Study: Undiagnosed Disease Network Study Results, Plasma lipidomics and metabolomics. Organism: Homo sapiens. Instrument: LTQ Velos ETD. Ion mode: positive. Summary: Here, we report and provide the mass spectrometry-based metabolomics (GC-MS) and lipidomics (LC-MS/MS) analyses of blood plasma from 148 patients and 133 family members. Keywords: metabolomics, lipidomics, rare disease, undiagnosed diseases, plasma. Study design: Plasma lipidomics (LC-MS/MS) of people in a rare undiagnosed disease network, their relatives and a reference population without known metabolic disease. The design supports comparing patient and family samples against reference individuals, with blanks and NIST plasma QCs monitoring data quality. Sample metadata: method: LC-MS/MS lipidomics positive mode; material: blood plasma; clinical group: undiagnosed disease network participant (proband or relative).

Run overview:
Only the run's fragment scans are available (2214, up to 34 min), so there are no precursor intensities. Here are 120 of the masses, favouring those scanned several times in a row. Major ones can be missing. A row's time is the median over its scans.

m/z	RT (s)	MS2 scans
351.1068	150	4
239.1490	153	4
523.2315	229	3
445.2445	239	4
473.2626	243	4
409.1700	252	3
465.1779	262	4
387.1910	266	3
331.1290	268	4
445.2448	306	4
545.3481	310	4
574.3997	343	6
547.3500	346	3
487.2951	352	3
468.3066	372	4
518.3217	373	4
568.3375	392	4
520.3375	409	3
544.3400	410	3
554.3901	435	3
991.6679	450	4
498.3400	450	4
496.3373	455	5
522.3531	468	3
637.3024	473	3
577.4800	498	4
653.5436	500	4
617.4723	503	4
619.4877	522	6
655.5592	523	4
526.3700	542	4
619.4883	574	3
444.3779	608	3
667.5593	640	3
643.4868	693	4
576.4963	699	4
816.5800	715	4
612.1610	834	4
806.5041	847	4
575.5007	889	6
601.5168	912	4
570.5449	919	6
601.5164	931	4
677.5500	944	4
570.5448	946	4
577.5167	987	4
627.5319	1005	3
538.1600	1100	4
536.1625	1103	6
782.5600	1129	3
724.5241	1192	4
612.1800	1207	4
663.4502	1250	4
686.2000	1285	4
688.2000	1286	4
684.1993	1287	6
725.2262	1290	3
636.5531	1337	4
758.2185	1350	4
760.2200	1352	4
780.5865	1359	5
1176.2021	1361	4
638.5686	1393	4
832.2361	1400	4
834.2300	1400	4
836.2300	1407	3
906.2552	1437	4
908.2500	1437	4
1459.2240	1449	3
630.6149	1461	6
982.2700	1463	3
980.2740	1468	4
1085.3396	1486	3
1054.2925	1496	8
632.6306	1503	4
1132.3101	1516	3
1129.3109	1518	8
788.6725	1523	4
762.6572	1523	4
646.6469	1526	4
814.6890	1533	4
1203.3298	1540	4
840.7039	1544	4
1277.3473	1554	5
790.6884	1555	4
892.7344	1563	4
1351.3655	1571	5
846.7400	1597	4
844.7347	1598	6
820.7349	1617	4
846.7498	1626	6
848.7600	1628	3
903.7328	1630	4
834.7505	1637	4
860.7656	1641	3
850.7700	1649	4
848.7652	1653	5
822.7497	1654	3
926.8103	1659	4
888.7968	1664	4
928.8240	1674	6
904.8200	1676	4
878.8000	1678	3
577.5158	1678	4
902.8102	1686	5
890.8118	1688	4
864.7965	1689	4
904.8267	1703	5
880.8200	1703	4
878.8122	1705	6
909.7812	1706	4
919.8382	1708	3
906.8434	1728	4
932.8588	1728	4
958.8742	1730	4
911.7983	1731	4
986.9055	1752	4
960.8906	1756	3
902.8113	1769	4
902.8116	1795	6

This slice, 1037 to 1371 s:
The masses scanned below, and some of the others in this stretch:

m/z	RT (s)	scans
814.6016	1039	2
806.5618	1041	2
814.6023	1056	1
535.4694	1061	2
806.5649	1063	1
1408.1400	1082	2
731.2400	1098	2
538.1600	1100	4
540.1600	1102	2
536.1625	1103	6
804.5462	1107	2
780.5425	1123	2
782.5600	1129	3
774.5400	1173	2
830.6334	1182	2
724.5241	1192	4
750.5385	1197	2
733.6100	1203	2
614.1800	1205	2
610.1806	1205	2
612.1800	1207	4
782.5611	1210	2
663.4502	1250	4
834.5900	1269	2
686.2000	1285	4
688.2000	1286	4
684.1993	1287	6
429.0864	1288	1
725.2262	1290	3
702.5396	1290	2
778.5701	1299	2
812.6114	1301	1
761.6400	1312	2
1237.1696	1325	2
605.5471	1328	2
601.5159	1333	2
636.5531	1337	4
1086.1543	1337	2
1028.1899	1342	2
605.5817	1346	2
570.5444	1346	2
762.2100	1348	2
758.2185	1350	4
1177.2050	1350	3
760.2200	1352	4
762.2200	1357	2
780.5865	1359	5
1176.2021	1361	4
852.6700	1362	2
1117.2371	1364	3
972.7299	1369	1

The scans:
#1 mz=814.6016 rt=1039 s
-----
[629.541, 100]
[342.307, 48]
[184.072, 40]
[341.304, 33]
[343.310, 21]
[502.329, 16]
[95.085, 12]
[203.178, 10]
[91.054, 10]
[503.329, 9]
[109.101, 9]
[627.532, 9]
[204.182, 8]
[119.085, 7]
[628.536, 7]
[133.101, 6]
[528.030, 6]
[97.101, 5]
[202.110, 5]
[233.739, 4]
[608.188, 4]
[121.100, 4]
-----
By mass alone: 133.101 C10H13+, 119.085 C9H11+, 109.101 C8H13+, 97.101 C7H13+, 95.085 C7H11+, 91.054 C7H7+.

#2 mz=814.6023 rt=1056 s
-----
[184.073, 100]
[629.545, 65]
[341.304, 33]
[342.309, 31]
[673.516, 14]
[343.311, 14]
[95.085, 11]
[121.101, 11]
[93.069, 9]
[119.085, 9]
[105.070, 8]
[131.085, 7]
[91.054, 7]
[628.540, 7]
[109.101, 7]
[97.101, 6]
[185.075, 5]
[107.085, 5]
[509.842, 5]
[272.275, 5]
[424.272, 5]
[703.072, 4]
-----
By mass alone: 131.085 C10H11+, 121.101 C9H13+, 119.085 C9H11+, 109.101 C8H13+, 107.085 C8H11+, 105.070 C8H9+, 97.101 C7H13+, 95.085 C7H11+, 93.069 C7H9+, 91.054 C7H7+.

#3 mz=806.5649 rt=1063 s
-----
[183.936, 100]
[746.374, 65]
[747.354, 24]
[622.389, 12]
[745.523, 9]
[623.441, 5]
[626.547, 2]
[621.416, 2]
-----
Tentative composition C46H81NO8P+. Much of the strong signal is not assigned to this ion.

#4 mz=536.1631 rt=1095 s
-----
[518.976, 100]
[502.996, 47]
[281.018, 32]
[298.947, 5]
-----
Reads as siloxane background ion. A better scan would help confirm this. Confidence 0.93.

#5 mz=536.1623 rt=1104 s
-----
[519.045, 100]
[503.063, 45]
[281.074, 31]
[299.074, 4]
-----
Reads as siloxane background ion. A better scan would help confirm this. Confidence 0.93.

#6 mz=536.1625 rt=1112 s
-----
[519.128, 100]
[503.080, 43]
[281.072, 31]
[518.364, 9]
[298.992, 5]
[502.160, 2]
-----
Reads as siloxane background ion. A better scan would help confirm this. Confidence 0.93.

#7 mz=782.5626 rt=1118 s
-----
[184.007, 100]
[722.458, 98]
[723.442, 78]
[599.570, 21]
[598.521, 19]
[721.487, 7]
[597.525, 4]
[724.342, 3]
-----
Tentative composition C44H81NO8P+. A better scan would help confirm this. Much of the strong signal is not assigned to this ion.

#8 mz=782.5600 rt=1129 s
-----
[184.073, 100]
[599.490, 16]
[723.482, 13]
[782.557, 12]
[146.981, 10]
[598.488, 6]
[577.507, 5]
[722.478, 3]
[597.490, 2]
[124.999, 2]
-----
Tentative composition C42H82NNaO8P+. Confidence 0.64. Class: Glycerophospholipids.
Peak assignments: 146.981 C2H5NaO4P+ | 782.557 precursor

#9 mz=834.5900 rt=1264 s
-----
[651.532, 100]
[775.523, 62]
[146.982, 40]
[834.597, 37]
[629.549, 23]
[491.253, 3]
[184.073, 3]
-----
Tentative composition C46H86NNaO8P+. Confidence 0.59.
Peak assignments: 146.982 C2H5NaO4P+ | 629.549 C41H73O4+ | 775.523 C43H77NaO8P+ (C3H9N lost) | 834.597 precursor

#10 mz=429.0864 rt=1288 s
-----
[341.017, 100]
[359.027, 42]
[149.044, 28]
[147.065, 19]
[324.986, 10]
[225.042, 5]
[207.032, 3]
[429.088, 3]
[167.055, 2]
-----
Reads as siloxane background ion. Confidence 0.95.

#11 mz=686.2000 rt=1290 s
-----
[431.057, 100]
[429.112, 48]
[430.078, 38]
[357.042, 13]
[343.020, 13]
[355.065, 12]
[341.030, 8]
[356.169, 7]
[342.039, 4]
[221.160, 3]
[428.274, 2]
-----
Reads as siloxane background ion. A better scan would help confirm this. Confidence 0.93.

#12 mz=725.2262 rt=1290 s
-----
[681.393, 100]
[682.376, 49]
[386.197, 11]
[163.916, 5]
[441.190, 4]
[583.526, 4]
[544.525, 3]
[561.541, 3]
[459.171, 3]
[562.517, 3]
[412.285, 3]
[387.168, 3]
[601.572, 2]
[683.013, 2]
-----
Tentative composition C33H41O18+. A better scan would help confirm this. Much of the strong signal is not assigned to this ion.

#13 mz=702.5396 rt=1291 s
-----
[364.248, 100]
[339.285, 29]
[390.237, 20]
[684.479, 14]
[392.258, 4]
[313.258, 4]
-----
Ion formula C39H77NO7P+; adduct and structure open. Confidence 0.97. Class: Glycerophospholipids. A better scan would help confirm this.
Peak assignments: 364.248 C21H34NO4+

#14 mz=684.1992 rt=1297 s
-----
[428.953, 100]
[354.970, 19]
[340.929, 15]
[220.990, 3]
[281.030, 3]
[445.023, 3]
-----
Reads as siloxane background ion. A better scan would help confirm this. Confidence 0.93.

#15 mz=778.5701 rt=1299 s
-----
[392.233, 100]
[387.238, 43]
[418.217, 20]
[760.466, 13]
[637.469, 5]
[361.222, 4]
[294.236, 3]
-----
Ion formula C45H81NO7P+; adduct and structure open. Confidence 0.97. Class: Glycerophospholipids. A better scan would help confirm this.
Peak assignments: 392.233 C22H35NO3P+

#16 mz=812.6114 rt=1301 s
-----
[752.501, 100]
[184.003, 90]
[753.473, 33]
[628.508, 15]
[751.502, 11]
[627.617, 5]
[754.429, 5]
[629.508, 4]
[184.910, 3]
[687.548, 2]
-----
Tentative composition C46H87NO8P+. Much of the strong signal is not assigned to this ion.

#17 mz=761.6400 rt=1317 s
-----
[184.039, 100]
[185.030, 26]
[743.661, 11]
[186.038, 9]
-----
Tentative composition C43H88N2O6P+. The selected precursor is its M+2 isotope peak.

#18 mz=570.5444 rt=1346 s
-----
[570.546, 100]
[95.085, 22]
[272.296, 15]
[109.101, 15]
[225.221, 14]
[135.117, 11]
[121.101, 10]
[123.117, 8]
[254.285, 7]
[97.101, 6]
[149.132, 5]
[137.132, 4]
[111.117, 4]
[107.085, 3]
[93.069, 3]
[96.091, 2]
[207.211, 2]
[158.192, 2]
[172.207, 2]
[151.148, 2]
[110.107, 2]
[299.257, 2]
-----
By mass alone: 151.148 C11H19+, 149.132 C11H17+, 137.132 C10H17+, 135.117 C10H15+, 123.117 C9H15+, 121.101 C9H13+, 111.117 C8H15+, 109.101 C8H13+, 107.085 C8H11+, 97.101 C7H13+, 95.085 C7H11+, 93.069 C7H9+.

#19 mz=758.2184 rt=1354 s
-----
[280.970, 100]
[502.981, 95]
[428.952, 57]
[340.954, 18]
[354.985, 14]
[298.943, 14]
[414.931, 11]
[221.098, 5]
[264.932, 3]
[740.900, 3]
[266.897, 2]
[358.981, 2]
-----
Reads as siloxane background ion. A better scan would help confirm this. Confidence 0.93.

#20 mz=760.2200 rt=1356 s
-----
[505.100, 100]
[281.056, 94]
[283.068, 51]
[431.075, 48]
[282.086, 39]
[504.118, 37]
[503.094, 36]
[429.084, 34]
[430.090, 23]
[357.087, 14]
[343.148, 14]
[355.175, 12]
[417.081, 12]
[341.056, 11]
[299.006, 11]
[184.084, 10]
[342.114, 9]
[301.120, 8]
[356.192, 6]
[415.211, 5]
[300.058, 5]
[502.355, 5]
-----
Reads as siloxane background ion. A better scan would help confirm this. Confidence 0.93.

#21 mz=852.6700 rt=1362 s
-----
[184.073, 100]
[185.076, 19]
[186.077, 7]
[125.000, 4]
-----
A weak lead: PC O-42:5, C50H92NO7P, [M+H]+. The selected precursor is its M+2 isotope peak. Confidence 0.69.

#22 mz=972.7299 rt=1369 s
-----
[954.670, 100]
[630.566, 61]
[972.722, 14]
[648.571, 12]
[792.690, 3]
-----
Ion formula C54H102NO13+; adduct and structure open. A better scan would help confirm this.

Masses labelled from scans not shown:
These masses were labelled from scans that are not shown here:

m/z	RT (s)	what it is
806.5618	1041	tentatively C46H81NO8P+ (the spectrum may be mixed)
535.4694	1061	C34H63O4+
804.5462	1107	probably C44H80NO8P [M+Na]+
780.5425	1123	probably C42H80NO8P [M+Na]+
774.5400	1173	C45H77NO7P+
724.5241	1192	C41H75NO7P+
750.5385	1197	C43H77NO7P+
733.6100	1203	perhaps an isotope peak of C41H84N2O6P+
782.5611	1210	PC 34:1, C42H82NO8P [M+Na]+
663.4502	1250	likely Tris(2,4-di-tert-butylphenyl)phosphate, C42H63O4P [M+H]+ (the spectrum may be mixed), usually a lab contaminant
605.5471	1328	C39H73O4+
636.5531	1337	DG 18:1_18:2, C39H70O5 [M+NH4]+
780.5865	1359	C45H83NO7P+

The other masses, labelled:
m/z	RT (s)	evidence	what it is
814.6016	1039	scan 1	unknown
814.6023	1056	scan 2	unknown
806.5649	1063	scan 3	tentatively C46H81NO8P+ (the spectrum may be mixed)
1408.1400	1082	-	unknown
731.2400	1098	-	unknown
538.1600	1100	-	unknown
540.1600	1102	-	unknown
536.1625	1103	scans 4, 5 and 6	probably a siloxane background ion
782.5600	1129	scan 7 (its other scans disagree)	tentatively C44H81NO8P+ (the spectrum may be mixed)
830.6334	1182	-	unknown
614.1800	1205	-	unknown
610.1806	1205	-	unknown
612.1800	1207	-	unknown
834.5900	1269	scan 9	tentatively C46H86NNaO8P+
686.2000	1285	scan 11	probably a siloxane background ion
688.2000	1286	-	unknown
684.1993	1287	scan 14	probably a siloxane background ion
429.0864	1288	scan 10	probably a siloxane background ion
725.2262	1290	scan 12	tentatively C33H41O18+ (the spectrum may be mixed)
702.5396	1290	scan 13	probably C39H77NO7P+
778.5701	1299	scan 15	probably C45H81NO7P+
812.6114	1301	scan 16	tentatively C46H87NO8P+ (the spectrum may be mixed)
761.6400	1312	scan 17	perhaps an isotope peak of C43H88N2O6P+
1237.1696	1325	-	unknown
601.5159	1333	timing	probably [M+H-H2O]+ of the molecule that gives 636.5531 (DG 18:1_18:2)
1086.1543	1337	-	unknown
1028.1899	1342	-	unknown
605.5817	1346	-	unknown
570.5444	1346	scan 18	unknown
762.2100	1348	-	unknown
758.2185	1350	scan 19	probably a siloxane background ion
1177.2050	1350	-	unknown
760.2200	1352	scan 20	probably a siloxane background ion
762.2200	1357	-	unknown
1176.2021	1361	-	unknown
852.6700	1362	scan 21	perhaps an isotope peak of C50H93NO7P+
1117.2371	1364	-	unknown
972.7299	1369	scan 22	probably C54H102NO13+

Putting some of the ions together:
- At 1337 s, 2 masses probably come from one molecule, DG 18:1_18:2 (C39H70O5): 636.5531 [M+NH4]+ and 601.5159 [M+H-H2O]+.